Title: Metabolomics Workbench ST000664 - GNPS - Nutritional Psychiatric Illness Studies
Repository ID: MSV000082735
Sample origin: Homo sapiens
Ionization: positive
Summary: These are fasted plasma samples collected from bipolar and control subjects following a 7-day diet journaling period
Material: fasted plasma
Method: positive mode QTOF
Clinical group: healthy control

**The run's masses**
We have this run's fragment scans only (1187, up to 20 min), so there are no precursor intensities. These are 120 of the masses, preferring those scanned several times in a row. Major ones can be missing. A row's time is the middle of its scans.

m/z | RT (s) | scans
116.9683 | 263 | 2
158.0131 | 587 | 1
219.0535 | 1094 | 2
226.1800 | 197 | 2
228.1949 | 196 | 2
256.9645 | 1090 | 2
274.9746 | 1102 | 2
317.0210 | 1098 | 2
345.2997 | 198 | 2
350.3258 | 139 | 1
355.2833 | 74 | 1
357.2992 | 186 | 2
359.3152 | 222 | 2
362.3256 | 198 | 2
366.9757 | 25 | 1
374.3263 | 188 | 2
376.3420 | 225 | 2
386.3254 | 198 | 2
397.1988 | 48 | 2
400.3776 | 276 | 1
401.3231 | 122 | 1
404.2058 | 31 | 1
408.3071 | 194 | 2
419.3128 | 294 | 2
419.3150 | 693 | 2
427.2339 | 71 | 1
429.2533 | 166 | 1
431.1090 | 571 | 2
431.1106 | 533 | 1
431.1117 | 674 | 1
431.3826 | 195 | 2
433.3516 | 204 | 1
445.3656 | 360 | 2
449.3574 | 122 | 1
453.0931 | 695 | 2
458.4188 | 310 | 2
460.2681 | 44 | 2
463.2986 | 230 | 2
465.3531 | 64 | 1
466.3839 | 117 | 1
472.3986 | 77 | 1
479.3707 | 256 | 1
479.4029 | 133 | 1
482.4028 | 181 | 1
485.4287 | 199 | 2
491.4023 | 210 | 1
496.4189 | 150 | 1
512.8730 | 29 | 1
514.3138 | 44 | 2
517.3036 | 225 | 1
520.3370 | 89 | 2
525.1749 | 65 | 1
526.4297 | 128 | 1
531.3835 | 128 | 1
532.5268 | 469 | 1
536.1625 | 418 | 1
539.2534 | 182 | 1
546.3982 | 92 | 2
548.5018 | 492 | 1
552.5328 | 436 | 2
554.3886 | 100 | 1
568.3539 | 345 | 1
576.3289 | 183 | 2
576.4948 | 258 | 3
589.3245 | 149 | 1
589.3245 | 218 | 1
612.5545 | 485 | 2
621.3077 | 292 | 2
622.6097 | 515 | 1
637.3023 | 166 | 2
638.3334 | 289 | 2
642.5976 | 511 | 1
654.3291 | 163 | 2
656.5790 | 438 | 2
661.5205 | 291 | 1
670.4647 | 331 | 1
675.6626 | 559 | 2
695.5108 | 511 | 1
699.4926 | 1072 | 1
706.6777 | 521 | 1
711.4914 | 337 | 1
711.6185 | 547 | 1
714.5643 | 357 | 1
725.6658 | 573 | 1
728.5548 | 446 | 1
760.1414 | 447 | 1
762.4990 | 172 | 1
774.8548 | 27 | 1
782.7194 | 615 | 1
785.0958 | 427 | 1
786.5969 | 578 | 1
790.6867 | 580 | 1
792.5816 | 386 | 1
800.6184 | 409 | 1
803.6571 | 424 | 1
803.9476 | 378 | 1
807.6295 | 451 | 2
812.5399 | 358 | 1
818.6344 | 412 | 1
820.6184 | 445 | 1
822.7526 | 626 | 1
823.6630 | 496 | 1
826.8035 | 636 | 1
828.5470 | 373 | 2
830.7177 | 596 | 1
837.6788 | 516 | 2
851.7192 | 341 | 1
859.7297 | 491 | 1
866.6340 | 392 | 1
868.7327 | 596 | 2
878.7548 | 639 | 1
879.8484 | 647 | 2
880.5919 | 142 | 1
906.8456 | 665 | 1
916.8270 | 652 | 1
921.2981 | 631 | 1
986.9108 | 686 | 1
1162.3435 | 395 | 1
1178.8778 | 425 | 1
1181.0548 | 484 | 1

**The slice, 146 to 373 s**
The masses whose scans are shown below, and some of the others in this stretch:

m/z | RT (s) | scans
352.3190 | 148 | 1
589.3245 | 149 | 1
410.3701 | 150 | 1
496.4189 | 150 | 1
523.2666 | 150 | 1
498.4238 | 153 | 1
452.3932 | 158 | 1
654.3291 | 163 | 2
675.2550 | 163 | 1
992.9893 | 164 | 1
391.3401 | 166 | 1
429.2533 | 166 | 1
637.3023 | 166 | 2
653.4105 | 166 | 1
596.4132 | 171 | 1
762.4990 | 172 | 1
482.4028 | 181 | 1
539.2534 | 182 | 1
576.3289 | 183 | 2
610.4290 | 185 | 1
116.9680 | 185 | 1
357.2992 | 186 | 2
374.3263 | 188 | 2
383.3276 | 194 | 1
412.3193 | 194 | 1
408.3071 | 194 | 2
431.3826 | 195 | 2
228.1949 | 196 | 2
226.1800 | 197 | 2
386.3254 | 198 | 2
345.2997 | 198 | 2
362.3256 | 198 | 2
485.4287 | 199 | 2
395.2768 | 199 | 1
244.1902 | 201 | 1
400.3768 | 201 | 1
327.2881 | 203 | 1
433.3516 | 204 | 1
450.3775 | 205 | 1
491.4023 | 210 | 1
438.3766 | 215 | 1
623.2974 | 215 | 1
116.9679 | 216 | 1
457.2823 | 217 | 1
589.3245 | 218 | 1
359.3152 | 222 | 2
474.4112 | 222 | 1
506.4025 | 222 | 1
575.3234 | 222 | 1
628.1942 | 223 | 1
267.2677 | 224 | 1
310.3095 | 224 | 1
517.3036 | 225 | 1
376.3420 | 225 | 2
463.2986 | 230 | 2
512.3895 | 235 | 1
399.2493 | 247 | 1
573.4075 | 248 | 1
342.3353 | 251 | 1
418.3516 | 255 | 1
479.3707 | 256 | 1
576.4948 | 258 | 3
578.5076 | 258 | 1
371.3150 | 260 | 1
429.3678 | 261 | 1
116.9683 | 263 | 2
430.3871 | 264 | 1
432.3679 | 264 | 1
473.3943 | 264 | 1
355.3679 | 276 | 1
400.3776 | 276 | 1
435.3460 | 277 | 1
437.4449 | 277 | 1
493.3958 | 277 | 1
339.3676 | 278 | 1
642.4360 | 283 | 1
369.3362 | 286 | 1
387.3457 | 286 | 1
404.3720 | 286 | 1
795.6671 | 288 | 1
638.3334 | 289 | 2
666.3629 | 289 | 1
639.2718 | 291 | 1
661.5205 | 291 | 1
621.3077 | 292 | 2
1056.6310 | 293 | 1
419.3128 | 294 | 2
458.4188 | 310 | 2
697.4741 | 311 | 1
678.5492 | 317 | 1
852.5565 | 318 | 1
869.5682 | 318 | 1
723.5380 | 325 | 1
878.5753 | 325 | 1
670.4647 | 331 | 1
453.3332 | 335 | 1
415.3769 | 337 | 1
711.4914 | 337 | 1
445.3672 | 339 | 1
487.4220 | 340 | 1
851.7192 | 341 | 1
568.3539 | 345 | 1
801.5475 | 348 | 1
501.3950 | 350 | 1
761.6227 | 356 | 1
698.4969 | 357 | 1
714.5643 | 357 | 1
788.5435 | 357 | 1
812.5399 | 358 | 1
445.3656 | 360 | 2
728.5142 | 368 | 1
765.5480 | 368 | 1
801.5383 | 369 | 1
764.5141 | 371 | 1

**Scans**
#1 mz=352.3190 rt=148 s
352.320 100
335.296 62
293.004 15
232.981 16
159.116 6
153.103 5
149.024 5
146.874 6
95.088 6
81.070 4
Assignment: Peaks explained: 335.296 C22H39O2+, 159.116 C12H15+, 81.070 C6H9+. The ion is C22H42NO2+. Confidence 1.00.

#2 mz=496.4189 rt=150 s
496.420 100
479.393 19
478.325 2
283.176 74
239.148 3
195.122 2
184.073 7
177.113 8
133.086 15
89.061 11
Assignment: Peaks explained: 479.393 C26H55O7+, 283.176 C12H27O7+. Ion C26H58NO7+, likely [M+NH4]+ of C26H54O7; structure open. Confidence 0.99. Class: Organooxygen compounds.

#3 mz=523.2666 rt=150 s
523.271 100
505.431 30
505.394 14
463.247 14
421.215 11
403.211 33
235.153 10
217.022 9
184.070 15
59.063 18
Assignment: Neutral losses: C2H4O2 to 463.247.

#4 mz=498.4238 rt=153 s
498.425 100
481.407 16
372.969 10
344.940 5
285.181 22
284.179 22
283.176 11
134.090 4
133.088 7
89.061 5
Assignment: Ion formula probably C26H58NO7+. What was isolated is the M+2 isotope of that ion.

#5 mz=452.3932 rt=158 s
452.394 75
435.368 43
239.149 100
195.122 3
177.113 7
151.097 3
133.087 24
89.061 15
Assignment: Assigned ions: 435.368 C24H51O6+, 239.149 C10H23O6+. Ion C24H54NO6+, likely [M+NH4]+ of C24H50O6; structure open. Confidence 0.98. Class: Organooxygen compounds.
Ranked candidates for C24H50O6 [M+NH4]+:
- CCCCCCCCCCCCCCOCCOCCOCCOCCOCCO, p=43%
- CCCCCCCCCCCCC(C)OCCOCCOCCOCCOCCO (in silico), p=5%
- other, p=52%

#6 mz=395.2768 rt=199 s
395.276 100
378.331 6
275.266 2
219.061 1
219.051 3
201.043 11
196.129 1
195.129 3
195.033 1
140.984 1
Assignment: The ion is C21H40NaO5+. This ion alone may not settle the call.

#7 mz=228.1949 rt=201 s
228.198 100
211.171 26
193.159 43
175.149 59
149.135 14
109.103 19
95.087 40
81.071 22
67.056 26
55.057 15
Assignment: Assigned ions: 211.171 C13H23O2+, 193.159 C13H21O+, 175.149 C13H19+, 95.087 C7H11+, 81.071 C6H9+. The ion is C13H26NO2+. Confidence 1.00. Class: Fatty Acyls.

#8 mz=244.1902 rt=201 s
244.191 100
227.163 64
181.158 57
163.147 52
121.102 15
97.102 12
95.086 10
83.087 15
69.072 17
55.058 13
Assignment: Assigned ions: 227.163 C13H23O3+, 181.158 C12H21O+, 163.147 C12H19+. The ion is C13H26NO3+. Confidence 1.00. Class: Fatty Acyls.
Ranked candidates for C13H25NO3 [M+H]+:
- 13-amino-13-oxotridecanoic acid, NC(=O)CCCCCCCCCCCC(=O)O (in silico), p=11%
- other, p=89%

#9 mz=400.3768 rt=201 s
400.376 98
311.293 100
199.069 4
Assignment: Ion formula probably C24H50NO3+. Confidence 0.90.

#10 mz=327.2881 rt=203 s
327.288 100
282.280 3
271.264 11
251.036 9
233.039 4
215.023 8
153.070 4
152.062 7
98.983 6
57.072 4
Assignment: Ion formula probably C20H39O3+.

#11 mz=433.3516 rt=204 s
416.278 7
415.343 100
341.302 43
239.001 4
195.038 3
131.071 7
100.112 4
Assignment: The ion is C24H49O6+. This ion alone may not settle the call. Confidence 0.95.

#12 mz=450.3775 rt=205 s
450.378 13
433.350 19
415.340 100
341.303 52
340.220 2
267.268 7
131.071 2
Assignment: Assigned ions: 433.350 C24H49O6+, 415.340 C24H47O5+, 341.303 C21H41O3+. Tentatively 3-(2,3-Dihydroxypropoxy)-2-hydroxypropyl stearate, CCCCCCCCCCCCCCCCCC(=O)OCC(O)COCC(O)CO or a related isomer (C24H48O6, [M+NH4]+). Confidence 0.65. Class: Glycerolipids.

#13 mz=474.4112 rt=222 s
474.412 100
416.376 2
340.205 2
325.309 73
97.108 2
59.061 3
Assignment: Formula candidates: C27H56NO5+ 0.27.

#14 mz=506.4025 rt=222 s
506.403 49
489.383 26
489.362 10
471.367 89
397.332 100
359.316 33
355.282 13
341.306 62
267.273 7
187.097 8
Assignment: Assigned ions: 471.367 C27H51O6+, 397.332 C24H45O4+, 359.316 C21H43O4+, 341.306 C21H41O3+. Ion C27H56NO7+, likely [M+NH4]+ of C27H52O7; structure open. Confidence 1.00.

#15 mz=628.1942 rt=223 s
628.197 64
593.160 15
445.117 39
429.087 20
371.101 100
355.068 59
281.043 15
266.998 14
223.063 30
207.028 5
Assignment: Reads as siloxane background ion. Confidence 0.95.

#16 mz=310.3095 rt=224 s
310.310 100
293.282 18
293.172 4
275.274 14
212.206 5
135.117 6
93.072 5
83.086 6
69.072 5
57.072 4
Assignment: Fragment formulas: 293.282 C20H37O+, 275.274 C20H35+. The ion is C20H40NO+. Confidence 0.99.

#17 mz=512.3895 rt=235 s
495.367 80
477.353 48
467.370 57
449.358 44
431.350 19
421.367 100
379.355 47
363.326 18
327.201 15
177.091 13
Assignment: Neutral losses: NH3 to 495.367, H2O + NH3 to 477.353, CH3NO to 467.370.

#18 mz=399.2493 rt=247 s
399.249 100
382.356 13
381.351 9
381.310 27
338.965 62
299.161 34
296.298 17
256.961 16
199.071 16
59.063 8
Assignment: The ion is C18H40O7P+. A better scan would help confirm this.

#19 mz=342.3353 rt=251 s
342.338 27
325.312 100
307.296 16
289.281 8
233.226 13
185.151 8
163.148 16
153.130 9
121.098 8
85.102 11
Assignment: Assigned ions: 325.312 C21H41O2+, 163.148 C12H19+, 85.102 C6H13+. The ion is C21H44NO2+. Confidence 0.91.

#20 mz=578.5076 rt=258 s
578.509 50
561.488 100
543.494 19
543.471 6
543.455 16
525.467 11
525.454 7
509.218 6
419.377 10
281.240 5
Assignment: Formula candidates: C36H68NO4+ 0.11.

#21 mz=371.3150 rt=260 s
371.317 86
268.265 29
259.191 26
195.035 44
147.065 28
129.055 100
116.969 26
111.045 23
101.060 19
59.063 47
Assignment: Peaks explained: 259.191 C14H27O4+, 147.065 C6H11O4+, 129.055 C6H9O3+, 111.045 C6H7O2+. The ion is C22H43O4+. Confidence 0.97.

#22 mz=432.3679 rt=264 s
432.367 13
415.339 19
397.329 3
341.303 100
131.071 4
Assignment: Ion C24H50NO5+, likely [M+NH4]+ of C24H46O5; structure open. Confidence 0.99.

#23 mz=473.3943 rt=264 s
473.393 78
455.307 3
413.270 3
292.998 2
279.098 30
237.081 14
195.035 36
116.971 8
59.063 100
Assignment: The ion is C26H53N2O5+. This ion alone may not settle the call. Much of the strong signal is not assigned to this ion.

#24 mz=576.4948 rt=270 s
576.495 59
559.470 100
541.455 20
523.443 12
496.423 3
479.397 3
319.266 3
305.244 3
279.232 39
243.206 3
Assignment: Neutral losses: NH3 to 559.470. Formula candidates: C36H66NO4+ 0.86. If right, neutral C36H62O4, [M+NH4]+. If C36H66NO4+: fragments: 559.470 C36H63O4+, 279.232 C18H31O2+.

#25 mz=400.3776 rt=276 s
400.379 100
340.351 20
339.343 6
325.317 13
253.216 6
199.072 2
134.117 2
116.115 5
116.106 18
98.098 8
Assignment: Assigned product ions: 134.117 C6H16NO2+, 116.106 C6H14NO+, 98.098 C6H12N+. Ion formula probably C24H50NO3+.

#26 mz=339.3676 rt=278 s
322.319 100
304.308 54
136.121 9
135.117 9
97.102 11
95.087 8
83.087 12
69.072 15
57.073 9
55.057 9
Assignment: Low-mass fragments fit 135.117 C10H15+, 97.102 C7H13+, 95.087 C7H11+.

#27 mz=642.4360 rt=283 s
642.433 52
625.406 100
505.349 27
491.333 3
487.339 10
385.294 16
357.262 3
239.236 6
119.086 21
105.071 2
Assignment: Low-mass fragments fit 119.086 C9H11+. Formula candidates: C38H60NO7+ 0.45.

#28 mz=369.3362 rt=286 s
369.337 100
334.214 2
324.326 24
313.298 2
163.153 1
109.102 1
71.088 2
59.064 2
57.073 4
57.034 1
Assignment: Ion formula probably C23H45O3+. This ion alone may not settle the call.

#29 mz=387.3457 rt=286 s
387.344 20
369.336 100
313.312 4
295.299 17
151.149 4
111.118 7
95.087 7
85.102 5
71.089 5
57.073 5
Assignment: Peaks explained: 369.336 C23H45O3+, 313.312 C20H41O2+, 295.299 C20H39O+, 111.118 C8H15+, 95.087 C7H11+, 85.102 C6H13+. The ion is C23H47O4+. Confidence 1.00. Class: Glycerolipids.

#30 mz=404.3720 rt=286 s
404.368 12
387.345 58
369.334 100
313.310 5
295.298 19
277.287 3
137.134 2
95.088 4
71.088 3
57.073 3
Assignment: Assigned ions: 387.345 C23H47O4+, 369.334 C23H45O3+. A weak lead: MG 20:0, C23H46O4, [M+NH4]+. Confidence 0.52.

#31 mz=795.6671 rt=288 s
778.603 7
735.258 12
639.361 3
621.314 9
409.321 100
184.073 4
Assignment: Elutes with scan 30, and the two masses fit one molecule, C23H46O4, as [M+NH4]+ there and [2M+Na]+ here. The ion is then C46H92NaO8+.

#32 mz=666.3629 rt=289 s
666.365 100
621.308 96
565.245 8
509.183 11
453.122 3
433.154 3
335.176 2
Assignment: Neutral losses: C2H7N to 621.308. Formula candidates: C38H52NO9+ 0.14.

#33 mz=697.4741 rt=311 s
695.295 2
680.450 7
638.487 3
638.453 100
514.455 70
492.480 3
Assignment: Formula candidates: C41H65N2O7+ 0.14; C34H70N2O10P+ 0.10.

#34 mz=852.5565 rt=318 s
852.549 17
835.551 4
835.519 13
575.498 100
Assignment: Lipid: PI 34:2 (C43H79O13P, [M+NH4]+).

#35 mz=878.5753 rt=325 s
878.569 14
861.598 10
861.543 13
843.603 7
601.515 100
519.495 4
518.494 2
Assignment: [M+NH4]+ of PI 36:3, C45H81O13P (rule-based lipid annotation).

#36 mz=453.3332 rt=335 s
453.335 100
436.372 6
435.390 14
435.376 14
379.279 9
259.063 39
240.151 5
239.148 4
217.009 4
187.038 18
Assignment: Ion formula probably C25H50KO4+. This ion alone may not settle the call.

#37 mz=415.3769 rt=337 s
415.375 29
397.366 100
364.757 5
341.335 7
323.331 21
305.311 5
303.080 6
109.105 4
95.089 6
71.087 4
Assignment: Assigned ions: 397.366 C25H49O3+, 323.331 C22H43O+. A weak lead: MG 22:0, C25H50O4, [M+H]+. Confidence 0.63.

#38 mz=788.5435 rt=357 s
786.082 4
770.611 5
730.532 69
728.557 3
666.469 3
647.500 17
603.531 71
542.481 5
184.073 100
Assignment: Fragments: 647.500 C36H72O7P+, 542.481 C32H64NO5+. [M+H]+ of PS 36:2, C42H78NO10P (rule-based lipid annotation).

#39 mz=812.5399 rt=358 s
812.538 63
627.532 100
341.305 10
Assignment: Ion formula probably C44H79NO10P+. Confidence 0.88.

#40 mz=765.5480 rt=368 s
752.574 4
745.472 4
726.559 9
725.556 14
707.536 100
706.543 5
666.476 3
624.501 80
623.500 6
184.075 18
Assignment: Peaks explained: 707.536 C42H76O6P+, 184.075 C5H15NO4P+. A weak lead: SM 38:6;O3, C43H77N2O7P, [M+H]+. Confidence 0.52.

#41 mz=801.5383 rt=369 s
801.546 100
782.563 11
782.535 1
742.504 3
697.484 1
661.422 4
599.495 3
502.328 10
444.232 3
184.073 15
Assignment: Fragment formulas: 742.504 C40H73NO9P+, 661.422 C33H62N2O9P+, 502.328 C26H49NO6P+, 184.073 C5H15NO4P+. A weak lead: PC 34:5;O2, C42H74NO10P, [M+NH4]+. Confidence 0.52.

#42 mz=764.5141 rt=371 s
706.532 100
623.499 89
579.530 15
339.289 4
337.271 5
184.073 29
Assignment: The ion is C43H75NO8P+. Confidence 0.99. Class: Glycerophospholipids.

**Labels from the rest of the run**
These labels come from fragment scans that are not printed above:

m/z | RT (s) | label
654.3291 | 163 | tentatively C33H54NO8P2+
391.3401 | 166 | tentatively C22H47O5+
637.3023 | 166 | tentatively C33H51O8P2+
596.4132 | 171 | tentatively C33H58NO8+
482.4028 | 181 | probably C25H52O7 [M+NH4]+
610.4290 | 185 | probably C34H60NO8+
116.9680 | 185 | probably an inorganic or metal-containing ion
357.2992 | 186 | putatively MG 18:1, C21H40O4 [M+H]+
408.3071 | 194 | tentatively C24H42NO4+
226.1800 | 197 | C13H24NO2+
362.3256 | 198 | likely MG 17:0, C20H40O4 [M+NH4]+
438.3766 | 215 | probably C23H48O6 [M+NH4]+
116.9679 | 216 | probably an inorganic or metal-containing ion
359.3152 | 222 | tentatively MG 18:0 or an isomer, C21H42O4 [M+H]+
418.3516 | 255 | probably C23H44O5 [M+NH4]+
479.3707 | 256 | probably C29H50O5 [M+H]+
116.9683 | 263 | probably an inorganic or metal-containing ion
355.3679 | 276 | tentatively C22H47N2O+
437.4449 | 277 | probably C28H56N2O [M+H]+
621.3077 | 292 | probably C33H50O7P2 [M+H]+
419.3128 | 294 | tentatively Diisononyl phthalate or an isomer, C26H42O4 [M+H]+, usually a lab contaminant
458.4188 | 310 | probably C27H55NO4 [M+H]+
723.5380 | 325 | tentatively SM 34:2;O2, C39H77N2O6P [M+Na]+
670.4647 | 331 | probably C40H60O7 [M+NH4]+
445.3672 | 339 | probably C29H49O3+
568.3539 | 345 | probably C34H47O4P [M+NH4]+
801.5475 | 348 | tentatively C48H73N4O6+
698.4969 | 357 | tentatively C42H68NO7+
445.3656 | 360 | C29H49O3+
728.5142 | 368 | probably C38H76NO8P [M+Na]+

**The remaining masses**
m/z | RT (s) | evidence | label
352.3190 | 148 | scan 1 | C22H42NO2+
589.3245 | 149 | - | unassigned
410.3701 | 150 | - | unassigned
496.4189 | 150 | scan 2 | probably C26H54O7 [M+NH4]+, in a PEG-type series, so probably a contaminant
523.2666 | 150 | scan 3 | unassigned
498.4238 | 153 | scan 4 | perhaps an isotope peak of C26H58NO7+
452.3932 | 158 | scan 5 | probably C24H50O6 [M+NH4]+, in a PEG-type series, so probably a contaminant
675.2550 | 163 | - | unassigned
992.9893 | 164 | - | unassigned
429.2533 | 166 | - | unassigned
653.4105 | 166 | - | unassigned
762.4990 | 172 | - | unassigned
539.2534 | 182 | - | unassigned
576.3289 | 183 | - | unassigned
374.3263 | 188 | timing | probably [M+NH4]+ of the molecule that gives 357.2992 (putatively MG 18:1)
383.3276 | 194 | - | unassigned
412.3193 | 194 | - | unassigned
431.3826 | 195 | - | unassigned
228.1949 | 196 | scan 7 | C13H26NO2+
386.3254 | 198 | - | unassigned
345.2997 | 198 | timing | probably [M+H]+ of the molecule that gives 362.3256 (likely MG 17:0)
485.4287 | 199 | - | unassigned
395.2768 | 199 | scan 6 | probably C21H40NaO5+
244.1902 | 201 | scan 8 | C13H26NO3+
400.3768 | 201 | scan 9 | tentatively C24H50NO3+
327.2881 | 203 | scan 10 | tentatively C20H39O3+
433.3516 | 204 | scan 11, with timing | probably [M+H]+ of the molecule that gives 450.3775 (C24H48O6), usually a lab contaminant
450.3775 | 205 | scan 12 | tentatively 3-(2,3-Dihydroxypropoxy)-2-hydroxypropyl stearate or an isomer, C24H48O6 [M+NH4]+, usually a lab contaminant
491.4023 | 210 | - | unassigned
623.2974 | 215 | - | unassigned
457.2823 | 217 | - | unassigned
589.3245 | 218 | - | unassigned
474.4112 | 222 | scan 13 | unassigned
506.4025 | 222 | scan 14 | probably C27H52O7 [M+NH4]+
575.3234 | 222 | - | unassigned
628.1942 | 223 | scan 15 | probably a siloxane background ion
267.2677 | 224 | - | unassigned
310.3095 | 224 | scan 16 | C20H40NO+
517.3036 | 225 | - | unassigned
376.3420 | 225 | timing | probably [M+NH4]+ of the molecule that gives 359.3152 (tentatively MG 18:0 or an isomer)
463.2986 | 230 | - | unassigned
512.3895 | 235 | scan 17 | unassigned
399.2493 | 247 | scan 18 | probably C18H40O7P+
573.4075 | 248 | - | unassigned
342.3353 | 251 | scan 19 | C21H44NO2+
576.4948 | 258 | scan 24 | unassigned
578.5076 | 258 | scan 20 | unassigned
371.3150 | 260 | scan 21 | C22H43O4+
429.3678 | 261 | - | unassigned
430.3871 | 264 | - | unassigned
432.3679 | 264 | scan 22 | probably C24H46O5 [M+NH4]+
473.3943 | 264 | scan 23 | probably C26H53N2O5+ (the spectrum may be mixed)
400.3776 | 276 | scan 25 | tentatively C24H50NO3+
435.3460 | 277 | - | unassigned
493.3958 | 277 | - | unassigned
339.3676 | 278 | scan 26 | unassigned
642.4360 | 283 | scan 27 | unassigned
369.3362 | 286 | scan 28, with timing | probably [M+H-H2O]+ of the molecule that gives 404.3720 (tentatively MG 20:0)
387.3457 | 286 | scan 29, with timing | probably [M+H]+ of the molecule that gives 404.3720 (tentatively MG 20:0)
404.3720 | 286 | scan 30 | tentatively MG 20:0, C23H46O4 [M+NH4]+
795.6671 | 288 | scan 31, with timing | probably [2M+Na]+ of the molecule that gives 404.3720 (tentatively MG 20:0)
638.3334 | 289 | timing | probably [M+NH4]+ of the molecule that gives 621.3077 (C33H50O7P2)
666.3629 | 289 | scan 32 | unassigned
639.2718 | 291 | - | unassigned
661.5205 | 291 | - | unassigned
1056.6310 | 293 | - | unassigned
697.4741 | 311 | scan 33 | unassigned
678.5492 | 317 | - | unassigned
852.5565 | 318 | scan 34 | PI 34:2, C43H79O13P [M+NH4]+
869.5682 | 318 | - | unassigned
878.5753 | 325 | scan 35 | PI 36:3, C45H81O13P [M+NH4]+
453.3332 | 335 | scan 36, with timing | probably [M+K]+ of the molecule that gives 415.3769 (tentatively MG 22:0)
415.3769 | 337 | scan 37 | tentatively MG 22:0, C25H50O4 [M+H]+
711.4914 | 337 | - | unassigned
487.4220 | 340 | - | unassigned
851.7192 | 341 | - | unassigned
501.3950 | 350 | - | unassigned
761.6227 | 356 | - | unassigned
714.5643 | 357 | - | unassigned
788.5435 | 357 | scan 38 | PS 36:2, C42H78NO10P [M+H]+
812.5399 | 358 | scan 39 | tentatively C44H79NO10P+
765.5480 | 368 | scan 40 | tentatively SM 38:6;O3, C43H77N2O7P [M+H]+
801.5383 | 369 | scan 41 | tentatively PC 34:5;O2, C42H74NO10P [M+NH4]+
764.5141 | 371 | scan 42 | C43H75NO8P+

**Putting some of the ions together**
- At 186 s, 2 masses probably come from one molecule, putatively MG 18:1 (C21H40O4): 357.2992 [M+H]+ and 374.3263 [M+NH4]+.
- At 198 s, 2 masses probably come from one molecule, likely MG 17:0 (C20H40O4): 362.3256 [M+NH4]+ and 345.2997 [M+H]+.
- At 205 s, 2 masses probably come from one molecule, tentatively 3-(2,3-Dihydroxypropoxy)-2-hydroxypropyl stearate or an isomer (C24H48O6), usually a lab contaminant: 450.3775 [M+NH4]+ and 433.3516 [M+H]+.
- At 222 s, 2 masses probably come from one molecule, tentatively MG 18:0 or an isomer (C21H42O4): 359.3152 [M+H]+ and 376.3420 [M+NH4]+.
- At 286 s, 4 masses probably come from one molecule, tentatively MG 20:0 (C23H46O4): 404.3720 [M+NH4]+, 387.3457 [M+H]+, 369.3362 [M+H-H2O]+ and 795.6671 [2M+Na]+.
- At 292 s, 2 masses probably come from one molecule, C33H50O7P2: 621.3077 [M+H]+ and 638.3334 [M+NH4]+.
- At 337 s, 2 masses probably come from one molecule, tentatively MG 22:0 (C25H50O4): 415.3769 [M+H]+ and 453.3332 [M+K]+.